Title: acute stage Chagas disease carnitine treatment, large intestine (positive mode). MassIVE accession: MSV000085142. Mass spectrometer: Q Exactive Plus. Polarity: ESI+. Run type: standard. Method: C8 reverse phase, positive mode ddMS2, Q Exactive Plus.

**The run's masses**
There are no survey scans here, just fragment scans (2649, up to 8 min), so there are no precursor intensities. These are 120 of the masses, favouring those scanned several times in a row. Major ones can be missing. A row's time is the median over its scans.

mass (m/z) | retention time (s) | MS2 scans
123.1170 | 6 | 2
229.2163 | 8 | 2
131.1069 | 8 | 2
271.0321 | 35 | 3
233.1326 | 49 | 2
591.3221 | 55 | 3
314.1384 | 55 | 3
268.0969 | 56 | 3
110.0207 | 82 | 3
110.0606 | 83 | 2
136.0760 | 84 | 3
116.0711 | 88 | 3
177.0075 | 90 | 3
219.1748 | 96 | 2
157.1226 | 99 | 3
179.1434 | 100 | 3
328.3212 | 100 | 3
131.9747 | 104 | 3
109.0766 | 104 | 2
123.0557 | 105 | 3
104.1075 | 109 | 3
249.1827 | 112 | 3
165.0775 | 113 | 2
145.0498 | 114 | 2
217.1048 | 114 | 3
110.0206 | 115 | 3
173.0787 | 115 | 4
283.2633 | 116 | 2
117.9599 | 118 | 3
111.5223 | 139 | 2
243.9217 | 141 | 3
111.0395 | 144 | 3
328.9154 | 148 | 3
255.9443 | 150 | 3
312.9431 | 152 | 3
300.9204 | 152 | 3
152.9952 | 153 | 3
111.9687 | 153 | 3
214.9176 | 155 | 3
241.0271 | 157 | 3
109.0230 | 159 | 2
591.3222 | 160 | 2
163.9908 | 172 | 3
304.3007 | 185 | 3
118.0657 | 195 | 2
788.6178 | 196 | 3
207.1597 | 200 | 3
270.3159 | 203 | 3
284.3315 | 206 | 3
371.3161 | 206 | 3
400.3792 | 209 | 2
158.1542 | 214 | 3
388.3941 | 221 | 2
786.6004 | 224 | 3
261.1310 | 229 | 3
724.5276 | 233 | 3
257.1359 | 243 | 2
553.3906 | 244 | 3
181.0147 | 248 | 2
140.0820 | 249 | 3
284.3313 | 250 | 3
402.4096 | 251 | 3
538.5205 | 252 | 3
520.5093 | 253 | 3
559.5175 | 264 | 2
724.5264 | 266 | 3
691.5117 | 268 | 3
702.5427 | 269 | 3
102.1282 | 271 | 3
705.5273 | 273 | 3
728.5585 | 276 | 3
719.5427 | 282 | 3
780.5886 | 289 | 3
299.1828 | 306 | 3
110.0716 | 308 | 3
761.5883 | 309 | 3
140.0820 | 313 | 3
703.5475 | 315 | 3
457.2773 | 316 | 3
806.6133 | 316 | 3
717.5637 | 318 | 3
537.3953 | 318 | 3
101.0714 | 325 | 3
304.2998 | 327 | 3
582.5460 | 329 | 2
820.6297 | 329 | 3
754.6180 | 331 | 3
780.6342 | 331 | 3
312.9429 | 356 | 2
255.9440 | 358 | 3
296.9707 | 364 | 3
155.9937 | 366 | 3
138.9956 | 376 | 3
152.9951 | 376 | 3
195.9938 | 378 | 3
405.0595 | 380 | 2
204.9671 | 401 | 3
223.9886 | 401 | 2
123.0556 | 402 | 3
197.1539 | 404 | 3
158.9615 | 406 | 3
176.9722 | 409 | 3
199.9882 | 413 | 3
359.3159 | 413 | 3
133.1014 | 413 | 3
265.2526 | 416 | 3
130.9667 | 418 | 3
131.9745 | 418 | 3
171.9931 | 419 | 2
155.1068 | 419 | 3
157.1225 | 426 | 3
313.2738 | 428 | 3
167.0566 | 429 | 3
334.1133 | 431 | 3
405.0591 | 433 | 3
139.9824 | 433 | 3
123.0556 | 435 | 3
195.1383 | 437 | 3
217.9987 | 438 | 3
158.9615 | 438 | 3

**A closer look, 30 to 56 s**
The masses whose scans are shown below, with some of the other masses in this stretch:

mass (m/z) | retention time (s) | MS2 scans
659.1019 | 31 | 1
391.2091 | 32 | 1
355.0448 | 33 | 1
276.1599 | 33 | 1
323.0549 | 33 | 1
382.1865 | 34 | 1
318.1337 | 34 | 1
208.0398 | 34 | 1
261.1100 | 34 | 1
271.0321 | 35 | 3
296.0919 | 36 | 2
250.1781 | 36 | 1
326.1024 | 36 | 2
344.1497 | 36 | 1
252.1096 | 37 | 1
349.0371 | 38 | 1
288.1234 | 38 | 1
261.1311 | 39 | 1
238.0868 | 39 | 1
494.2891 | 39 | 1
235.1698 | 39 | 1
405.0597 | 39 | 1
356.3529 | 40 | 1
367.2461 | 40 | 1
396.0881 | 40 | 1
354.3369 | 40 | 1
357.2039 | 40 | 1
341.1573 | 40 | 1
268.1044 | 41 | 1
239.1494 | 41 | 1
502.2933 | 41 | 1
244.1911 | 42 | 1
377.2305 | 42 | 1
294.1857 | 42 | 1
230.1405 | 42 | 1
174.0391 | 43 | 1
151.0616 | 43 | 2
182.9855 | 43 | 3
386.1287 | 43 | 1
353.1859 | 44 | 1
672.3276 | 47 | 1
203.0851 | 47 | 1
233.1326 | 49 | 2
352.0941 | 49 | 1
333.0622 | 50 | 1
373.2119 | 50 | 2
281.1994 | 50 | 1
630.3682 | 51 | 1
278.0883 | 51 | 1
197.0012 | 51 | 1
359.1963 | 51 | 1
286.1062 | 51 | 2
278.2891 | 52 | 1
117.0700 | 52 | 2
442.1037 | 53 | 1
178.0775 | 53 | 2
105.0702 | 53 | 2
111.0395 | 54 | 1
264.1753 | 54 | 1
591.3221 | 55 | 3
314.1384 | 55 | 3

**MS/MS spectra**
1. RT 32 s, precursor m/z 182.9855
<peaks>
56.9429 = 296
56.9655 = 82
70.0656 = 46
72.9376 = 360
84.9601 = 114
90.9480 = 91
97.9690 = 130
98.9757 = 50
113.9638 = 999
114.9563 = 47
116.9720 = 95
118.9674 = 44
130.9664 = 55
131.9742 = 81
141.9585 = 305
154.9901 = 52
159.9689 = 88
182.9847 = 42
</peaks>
Reads as inorganic or metal-containing ion. (p = 0.80)

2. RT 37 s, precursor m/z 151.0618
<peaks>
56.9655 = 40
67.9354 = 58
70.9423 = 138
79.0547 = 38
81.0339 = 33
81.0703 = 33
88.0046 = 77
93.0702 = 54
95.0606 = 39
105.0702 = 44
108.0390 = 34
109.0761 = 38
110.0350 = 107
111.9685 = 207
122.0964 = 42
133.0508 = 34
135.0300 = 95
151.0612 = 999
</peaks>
The ion is C6H7N4O+.

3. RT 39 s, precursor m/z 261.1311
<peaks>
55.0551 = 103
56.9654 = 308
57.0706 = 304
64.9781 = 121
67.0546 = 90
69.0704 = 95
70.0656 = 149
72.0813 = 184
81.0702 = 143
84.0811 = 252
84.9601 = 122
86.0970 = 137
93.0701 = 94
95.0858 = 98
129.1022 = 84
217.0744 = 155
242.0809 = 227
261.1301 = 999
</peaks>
By mass alone: 95.0858 C7H11+, 93.0701 C7H9+, 86.0970 C5H12N+, 84.0811 C5H10N+, 81.0702 C6H9+, 72.0813 C4H10N+, 70.0656 C4H8N+, 69.0704 C5H9+, 67.0546 C5H7+, 57.0706 C4H9+, 55.0551 C4H7+.

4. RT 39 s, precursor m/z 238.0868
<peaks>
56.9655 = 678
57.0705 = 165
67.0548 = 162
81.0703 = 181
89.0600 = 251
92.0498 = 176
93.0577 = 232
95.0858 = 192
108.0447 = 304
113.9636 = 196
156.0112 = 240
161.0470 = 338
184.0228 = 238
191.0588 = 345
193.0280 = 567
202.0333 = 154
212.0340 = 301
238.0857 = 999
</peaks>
Mass differences fit C2H7N to 193.0280. By mass alone: 92.0498 C6H6N+, 89.0600 C4H9O2+, 81.0703 C6H9+, 67.0548 C5H7+, 57.0705 C4H9+.

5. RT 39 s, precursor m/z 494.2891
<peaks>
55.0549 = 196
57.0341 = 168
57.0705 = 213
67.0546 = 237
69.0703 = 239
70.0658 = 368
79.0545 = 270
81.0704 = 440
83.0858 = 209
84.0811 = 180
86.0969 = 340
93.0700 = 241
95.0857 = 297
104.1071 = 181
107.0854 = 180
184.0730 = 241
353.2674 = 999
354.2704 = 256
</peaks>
Tentative composition C23H45NO8P+. (p = 0.89).
Peak assignments: 184.0730 C5H15NO4P+ | 107.0854 C8H11+ | 104.1071 C5H14NO+ | 95.0857 C7H11+ | 93.0700 C7H9+ | 86.0969 C5H12N+ | 84.0811 C5H10N+ | 83.0858 C6H11+ | 81.0704 C6H9+ | 79.0545 C6H7+ | 70.0658 C4H8N+ | 69.0703 C5H9+ | 67.0546 C5H7+ | 57.0705 C4H9+ | 57.0341 C3H5O+ | 55.0549 C4H7+

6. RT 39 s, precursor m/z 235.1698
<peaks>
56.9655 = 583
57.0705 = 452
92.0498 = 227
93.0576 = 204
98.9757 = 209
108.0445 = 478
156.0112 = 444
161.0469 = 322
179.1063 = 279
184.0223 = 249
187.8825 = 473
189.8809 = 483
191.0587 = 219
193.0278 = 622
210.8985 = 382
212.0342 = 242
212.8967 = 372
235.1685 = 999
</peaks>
Mass differences fit C4H8 to 179.1063. By mass alone: 57.0705 C4H9+.

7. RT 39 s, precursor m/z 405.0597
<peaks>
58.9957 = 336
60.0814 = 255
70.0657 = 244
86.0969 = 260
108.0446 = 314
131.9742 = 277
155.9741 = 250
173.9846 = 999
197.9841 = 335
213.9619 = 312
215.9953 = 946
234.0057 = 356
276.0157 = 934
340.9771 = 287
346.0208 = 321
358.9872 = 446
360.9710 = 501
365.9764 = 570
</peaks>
Tentative composition C14H20Cl2N2NaO6+. (p = 0.66).
Peak assignments: 276.0157 C9H13Cl2NNaO3+ | 234.0057 C7H11Cl2NNaO2+ | 215.9953 C7H9Cl2NNaO+ | 197.9841 C7H7Cl2NNa+ | 173.9846 C5H7Cl2NNa+ | 108.0446 C6H6NO+ | 86.0969 C5H12N+ | 70.0657 C4H8N+ | 60.0814 C3H10N+
Chance of each structure for C14H20Cl2N2O6 [M+Na]+: Bactobolin, CC(N)C(=O)NC1C2C(=C(O)CC(O)C2O)C(=O)OC1(C)C(Cl)Cl 0.47 | other 0.53

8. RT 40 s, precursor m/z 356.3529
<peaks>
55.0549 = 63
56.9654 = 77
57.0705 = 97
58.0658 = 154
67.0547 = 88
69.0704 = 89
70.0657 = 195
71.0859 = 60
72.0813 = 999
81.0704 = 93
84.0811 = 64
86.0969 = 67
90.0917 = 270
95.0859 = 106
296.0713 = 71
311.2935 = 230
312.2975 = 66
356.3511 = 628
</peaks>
C22H46NO2+; most likely C22H45NO2 as [M+H]+. No structure assigned. (p = 0.84). Likely class: Fatty Acyls.
Peak assignments: 356.3511 precursor | 95.0859 C7H11+ | 90.0917 C4H12NO+ | 86.0969 C5H12N+ | 84.0811 C5H10N+ | 81.0704 C6H9+ | 72.0813 C4H10N+ | 71.0859 C5H11+ | 70.0657 C4H8N+ | 69.0704 C5H9+ | 67.0547 C5H7+ | 58.0658 C3H8N+ | 57.0705 C4H9+ | 55.0549 C4H7+

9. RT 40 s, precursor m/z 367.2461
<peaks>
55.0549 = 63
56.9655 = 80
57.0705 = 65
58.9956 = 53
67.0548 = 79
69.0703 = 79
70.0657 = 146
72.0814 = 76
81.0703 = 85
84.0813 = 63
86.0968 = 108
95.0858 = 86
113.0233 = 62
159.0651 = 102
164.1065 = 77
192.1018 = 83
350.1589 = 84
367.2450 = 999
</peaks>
By mass alone: 113.0233 C5H5O3+, 95.0858 C7H11+, 86.0968 C5H12N+, 84.0813 C5H10N+, 81.0703 C6H9+, 72.0814 C4H10N+, 70.0657 C4H8N+, 69.0703 C5H9+, 67.0548 C5H7+, 57.0705 C4H9+, 55.0549 C4H7+.

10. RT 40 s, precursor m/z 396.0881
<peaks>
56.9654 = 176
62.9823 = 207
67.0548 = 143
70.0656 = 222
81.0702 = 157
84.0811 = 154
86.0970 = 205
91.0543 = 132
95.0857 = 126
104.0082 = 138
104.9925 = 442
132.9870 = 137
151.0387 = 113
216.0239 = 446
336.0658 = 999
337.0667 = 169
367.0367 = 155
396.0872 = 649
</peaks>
Mass differences fit C6H12O6 to 216.0239. By mass alone: 95.0857 C7H11+, 91.0543 C7H7+, 86.0970 C5H12N+, 84.0811 C5H10N+, 81.0702 C6H9+, 70.0656 C4H8N+, 67.0548 C5H7+.

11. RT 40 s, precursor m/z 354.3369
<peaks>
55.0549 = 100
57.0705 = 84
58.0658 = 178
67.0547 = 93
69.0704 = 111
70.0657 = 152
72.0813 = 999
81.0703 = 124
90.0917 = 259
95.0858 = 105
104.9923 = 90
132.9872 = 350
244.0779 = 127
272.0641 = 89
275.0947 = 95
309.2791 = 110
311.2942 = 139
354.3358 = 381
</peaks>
C22H44NO2+; most likely C22H43NO2 as [M+H]+. No structure assigned. (p = 0.72).
Peak assignments: 354.3358 precursor | 311.2942 C20H39O2+ | 309.2791 C20H37O2+ | 95.0858 C7H11+ | 90.0917 C4H12NO+ | 81.0703 C6H9+ | 72.0813 C4H10N+ | 70.0657 C4H8N+ | 69.0704 C5H9+ | 67.0547 C5H7+ | 58.0658 C3H8N+ | 57.0705 C4H9+ | 55.0549 C4H7+
Chance of each structure for C22H43NO2 [M+H]+: N-(4-hydroxybutyl)octadec-9-enamide, CCCCCCCCC=CCCCCCCCC(=O)NCCCCO 0.19 | N-(3-hydroxybutyl)octadec-9-enamide, CCCCCCCCC=CCCCCCCCC(=O)NCCC(C)O 0.04 | other 0.77

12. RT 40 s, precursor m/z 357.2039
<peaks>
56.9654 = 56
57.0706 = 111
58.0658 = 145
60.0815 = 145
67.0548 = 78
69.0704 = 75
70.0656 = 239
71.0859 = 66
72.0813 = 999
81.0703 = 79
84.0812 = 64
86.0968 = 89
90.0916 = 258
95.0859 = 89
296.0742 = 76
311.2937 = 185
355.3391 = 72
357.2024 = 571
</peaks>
By mass alone: 95.0859 C7H11+, 90.0916 C4H12NO+, 86.0968 C5H12N+, 84.0812 C5H10N+, 81.0703 C6H9+, 72.0813 C4H10N+, 71.0859 C5H11+, 70.0656 C4H8N+, 69.0704 C5H9+, 67.0548 C5H7+, 60.0815 C3H10N+, 58.0658 C3H8N+, 57.0706 C4H9+.

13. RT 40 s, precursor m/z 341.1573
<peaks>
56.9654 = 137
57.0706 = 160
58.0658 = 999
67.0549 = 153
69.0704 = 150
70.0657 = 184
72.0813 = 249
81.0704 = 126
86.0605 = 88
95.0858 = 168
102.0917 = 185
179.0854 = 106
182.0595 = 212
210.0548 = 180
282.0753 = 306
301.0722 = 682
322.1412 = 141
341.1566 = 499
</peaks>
By mass alone: 102.0917 C5H12NO+, 95.0858 C7H11+, 86.0605 C4H8NO+, 81.0704 C6H9+, 72.0813 C4H10N+, 70.0657 C4H8N+, 69.0704 C5H9+, 67.0549 C5H7+, 58.0658 C3H8N+, 57.0706 C4H9+.

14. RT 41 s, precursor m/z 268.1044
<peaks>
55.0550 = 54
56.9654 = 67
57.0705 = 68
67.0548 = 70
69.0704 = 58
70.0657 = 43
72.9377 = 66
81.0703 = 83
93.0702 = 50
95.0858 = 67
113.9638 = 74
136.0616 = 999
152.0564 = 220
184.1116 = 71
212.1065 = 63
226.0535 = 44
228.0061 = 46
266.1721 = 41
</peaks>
[M+H]+ of C10H13N5O4; a weak lead is Adenosine, Nc1ncnc2c1ncn2C1OC(CO)C(O)C1O or something close to it. (p = 0.56). Likely class: Purine nucleosides.
Peak assignments: 152.0564 C5H6N5O+ | 136.0616 C5H6N5+ | 95.0858 C7H11+ | 93.0702 C7H9+ | 81.0703 C6H9+ | 70.0657 C4H8N+ | 69.0704 C5H9+ | 67.0548 C5H7+ | 57.0705 C4H9+ | 55.0550 C4H7+
Chance of each structure for C10H13N5O4 [M+H]+: Adenosine, Nc1ncnc2c1ncn2C1OC(CO)C(O)C1O 0.26 | 2-(6-aminopurin-9-yl)-5-methoxyoxolane-3,4-diol, COC1OC(n2cnc3c(N)ncnc32)C(O)C1O 0.07 | 2-(hydroxymethyl)-5-(2-imino-1H-purin-9-yl)oxolane-3,4-diol, N=c1nc2c(c[nH]1)ncn2C1OC(CO)C(O)C1O 0.07 | other 0.60

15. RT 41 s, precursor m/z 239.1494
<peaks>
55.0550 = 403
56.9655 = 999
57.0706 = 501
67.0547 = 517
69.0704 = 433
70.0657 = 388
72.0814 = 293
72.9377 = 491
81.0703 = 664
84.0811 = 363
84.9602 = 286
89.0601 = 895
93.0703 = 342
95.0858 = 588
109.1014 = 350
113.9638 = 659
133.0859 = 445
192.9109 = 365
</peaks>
By mass alone: 89.0601 C4H9O2+, 84.0811 C5H10N+, 72.0814 C4H10N+, 70.0657 C4H8N+, 57.0706 C4H9+.

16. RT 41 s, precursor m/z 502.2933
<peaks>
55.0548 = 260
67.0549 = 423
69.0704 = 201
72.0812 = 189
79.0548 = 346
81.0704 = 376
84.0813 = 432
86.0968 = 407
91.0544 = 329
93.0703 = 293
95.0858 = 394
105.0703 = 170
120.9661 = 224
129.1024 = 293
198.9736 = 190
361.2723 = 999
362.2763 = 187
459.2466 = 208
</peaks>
[M+H]+ of LPE 20:4, C25H44NO7P (rule-based lipid annotation). The chain is known only by its carbons and double bonds.
Peak assignments: 105.0703 C8H9+ | 95.0858 C7H11+ | 93.0703 C7H9+ | 91.0544 C7H7+ | 84.0813 C5H10N+ | 81.0704 C6H9+ | 79.0548 C6H7+ | 72.0812 C4H10N+ | 69.0704 C5H9+ | 67.0549 C5H7+ | 55.0548 C4H7+

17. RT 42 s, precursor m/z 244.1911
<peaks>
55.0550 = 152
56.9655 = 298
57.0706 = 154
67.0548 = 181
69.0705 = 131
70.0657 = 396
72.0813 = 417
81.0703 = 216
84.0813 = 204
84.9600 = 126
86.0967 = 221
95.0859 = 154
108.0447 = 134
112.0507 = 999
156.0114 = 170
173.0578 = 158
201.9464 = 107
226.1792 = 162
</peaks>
Tentative composition C13H26NO3+. (p = 0.83).
Peak assignments: 95.0859 C7H11+ | 81.0703 C6H9+ | 69.0705 C5H9+ | 67.0548 C5H7+ | 57.0706 C4H9+ | 55.0550 C4H7+

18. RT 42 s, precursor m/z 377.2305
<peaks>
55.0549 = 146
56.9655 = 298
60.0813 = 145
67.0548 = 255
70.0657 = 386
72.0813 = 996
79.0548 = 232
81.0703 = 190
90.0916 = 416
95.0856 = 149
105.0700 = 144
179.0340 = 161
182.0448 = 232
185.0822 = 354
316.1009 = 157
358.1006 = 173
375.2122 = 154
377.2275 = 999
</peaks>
By mass alone: 105.0700 C8H9+, 95.0856 C7H11+, 90.0916 C4H12NO+, 81.0703 C6H9+, 79.0548 C6H7+, 72.0813 C4H10N+, 70.0657 C4H8N+, 67.0548 C5H7+, 60.0813 C3H10N+, 55.0549 C4H7+.

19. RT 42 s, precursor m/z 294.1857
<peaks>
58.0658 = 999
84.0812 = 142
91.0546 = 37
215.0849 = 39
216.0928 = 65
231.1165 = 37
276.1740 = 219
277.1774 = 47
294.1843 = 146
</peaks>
Tentatively E-10-Hydroxyamitriptyline, CN(C)CCC=C1c2ccccc2CC(O)c2ccccc21 (C20H23NO, [M+H]+). (p = 0.67). Likely class: Dibenzocycloheptenes.
Peak assignments: 294.1843 precursor | 276.1740 C20H22N+ | 84.0812 C5H10N+ | 58.0658 C3H8N+
Chance of each structure for C20H23NO [M+H]+: E-10-Hydroxyamitriptyline, CN(C)CCC=C1c2ccccc2CC(O)c2ccccc21 0.67 | CN(C)CCCC1(O)c2ccccc2C=Cc2ccccc21 0.07 | other 0.26

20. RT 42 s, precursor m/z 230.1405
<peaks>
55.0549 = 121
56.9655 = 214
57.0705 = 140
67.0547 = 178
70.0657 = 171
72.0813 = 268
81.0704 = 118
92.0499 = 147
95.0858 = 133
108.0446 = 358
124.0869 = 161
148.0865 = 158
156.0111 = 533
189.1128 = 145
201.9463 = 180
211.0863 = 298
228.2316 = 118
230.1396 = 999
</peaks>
Tentative composition C12H16N5+. This spectrum alone may not be enough to confirm it.

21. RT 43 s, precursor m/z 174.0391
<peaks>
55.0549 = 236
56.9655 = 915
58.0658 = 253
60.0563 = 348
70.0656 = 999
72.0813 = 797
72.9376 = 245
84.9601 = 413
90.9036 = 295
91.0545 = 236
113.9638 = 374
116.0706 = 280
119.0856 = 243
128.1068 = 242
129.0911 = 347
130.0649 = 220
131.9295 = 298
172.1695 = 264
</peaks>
By mass alone: 70.0656 C4H8N+.

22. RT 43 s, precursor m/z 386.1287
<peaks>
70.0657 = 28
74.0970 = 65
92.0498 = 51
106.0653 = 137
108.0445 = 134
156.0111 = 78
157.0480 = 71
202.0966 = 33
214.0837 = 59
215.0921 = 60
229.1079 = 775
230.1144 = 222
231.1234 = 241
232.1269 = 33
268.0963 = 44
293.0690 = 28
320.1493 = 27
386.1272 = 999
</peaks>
C18H20N5O3S+; most likely C18H19N5O3S as [M+H]+. No structure assigned. (p = 0.98).
Peak assignments: 386.1272 precursor | 268.0963 C16H14NO3+ | 231.1234 C12H15N4O+ | 229.1079 C12H13N4O+ | 156.0111 C6H6NO2S+ | 108.0445 C6H6NO+ | 106.0653 C7H8N+ | 92.0498 C6H6N+ | 74.0970 C4H12N+
Chance of each structure for C18H19N5O3S [M+H]+: COc1cc(NS(=O)(=O)c2ccc(N)cc2)nc(N(C)c2ccccc2)n1 (in silico) 0.10 | other 0.90

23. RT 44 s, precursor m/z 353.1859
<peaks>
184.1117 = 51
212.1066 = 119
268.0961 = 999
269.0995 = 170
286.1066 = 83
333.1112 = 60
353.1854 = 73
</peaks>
Likely O=C(c1cc2cc3c4c(c2oc1=O)CCCN4CCC3)N1CCCCC1 (C21H24N2O3, [M+H]+). (p = 0.73). Likely class: Coumarins and derivatives.
Peak assignments: 353.1854 precursor | 268.0961 C16H14NO3+ (piece *C(=O)c1cc2cc3c4c(c2oc1=O)CCCN4CCC3) | 212.1066 C14H14NO+ | 184.1117 C13H14N+
Chance of each structure for C21H24N2O3 [M+H]+: O=C(c1cc2cc3c4c(c2oc1=O)CCCN4CCC3)N1CCCCC1 0.73 | other 0.27

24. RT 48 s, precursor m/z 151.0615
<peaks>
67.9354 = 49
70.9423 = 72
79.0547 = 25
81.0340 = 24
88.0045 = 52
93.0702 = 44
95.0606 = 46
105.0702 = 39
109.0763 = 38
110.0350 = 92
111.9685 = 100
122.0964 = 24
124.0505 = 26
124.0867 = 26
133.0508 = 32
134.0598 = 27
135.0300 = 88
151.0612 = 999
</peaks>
The ion is C6H7N4O+.

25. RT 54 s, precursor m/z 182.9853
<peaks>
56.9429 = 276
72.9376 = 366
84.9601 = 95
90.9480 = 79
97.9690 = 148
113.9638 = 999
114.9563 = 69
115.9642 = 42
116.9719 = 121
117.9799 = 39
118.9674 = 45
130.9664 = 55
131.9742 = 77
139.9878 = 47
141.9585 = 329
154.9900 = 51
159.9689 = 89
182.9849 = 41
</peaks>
Reads as inorganic or metal-containing ion. (p = 0.80)

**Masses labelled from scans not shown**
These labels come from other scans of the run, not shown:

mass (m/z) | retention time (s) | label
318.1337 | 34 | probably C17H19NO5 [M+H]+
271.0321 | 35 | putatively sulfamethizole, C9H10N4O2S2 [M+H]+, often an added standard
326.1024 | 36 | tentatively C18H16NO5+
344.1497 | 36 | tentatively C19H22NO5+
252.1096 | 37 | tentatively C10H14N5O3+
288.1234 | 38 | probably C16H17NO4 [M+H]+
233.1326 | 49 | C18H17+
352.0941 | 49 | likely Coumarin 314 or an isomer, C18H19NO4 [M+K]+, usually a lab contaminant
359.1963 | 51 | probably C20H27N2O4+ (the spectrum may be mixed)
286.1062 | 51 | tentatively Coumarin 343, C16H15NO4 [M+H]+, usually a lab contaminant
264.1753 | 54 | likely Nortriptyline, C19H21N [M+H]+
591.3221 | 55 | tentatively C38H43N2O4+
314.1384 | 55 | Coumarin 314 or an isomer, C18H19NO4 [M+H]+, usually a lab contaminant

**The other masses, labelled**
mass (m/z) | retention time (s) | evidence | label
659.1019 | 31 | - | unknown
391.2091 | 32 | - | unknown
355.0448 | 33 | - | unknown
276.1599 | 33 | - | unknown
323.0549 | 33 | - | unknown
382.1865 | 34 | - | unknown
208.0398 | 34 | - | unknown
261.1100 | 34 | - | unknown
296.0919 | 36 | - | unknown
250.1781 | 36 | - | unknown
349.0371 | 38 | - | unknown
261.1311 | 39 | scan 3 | unknown
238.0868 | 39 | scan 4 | unknown
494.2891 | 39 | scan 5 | tentatively C23H45NO8P+
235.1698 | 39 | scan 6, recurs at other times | unknown (perhaps background, or a peak's tail)
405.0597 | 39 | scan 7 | tentatively C14H20Cl2N2NaO6+
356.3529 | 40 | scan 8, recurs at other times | probably C22H45NO2 [M+H]+ (perhaps background, or a peak's tail)
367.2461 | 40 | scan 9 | unknown
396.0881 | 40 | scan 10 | unknown
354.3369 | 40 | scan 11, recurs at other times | probably C22H43NO2 [M+H]+ (perhaps background, or a peak's tail)
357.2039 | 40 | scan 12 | unknown
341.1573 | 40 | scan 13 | unknown
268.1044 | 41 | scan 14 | tentatively Adenosine or an isomer, C10H13N5O4 [M+H]+
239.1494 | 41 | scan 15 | unknown
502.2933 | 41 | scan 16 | LPE 20:4, C25H44NO7P [M+H]+
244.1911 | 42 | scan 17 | tentatively C13H26NO3+
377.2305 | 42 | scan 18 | unknown
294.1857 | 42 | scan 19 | tentatively E-10-Hydroxyamitriptyline, C20H23NO [M+H]+
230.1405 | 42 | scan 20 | tentatively C12H16N5+
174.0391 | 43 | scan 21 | unknown
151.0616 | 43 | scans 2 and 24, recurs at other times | probably C6H7N4O+ (perhaps background, or a peak's tail)
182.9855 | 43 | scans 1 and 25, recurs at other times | probably an inorganic or metal-containing ion (perhaps background, or a peak's tail)
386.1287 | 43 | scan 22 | probably C18H19N5O3S [M+H]+
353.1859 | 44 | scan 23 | likely O=C(c1cc2cc3c4c(c2oc1=O)CCCN4CCC3)N1CCCCC1, C21H24N2O3 [M+H]+
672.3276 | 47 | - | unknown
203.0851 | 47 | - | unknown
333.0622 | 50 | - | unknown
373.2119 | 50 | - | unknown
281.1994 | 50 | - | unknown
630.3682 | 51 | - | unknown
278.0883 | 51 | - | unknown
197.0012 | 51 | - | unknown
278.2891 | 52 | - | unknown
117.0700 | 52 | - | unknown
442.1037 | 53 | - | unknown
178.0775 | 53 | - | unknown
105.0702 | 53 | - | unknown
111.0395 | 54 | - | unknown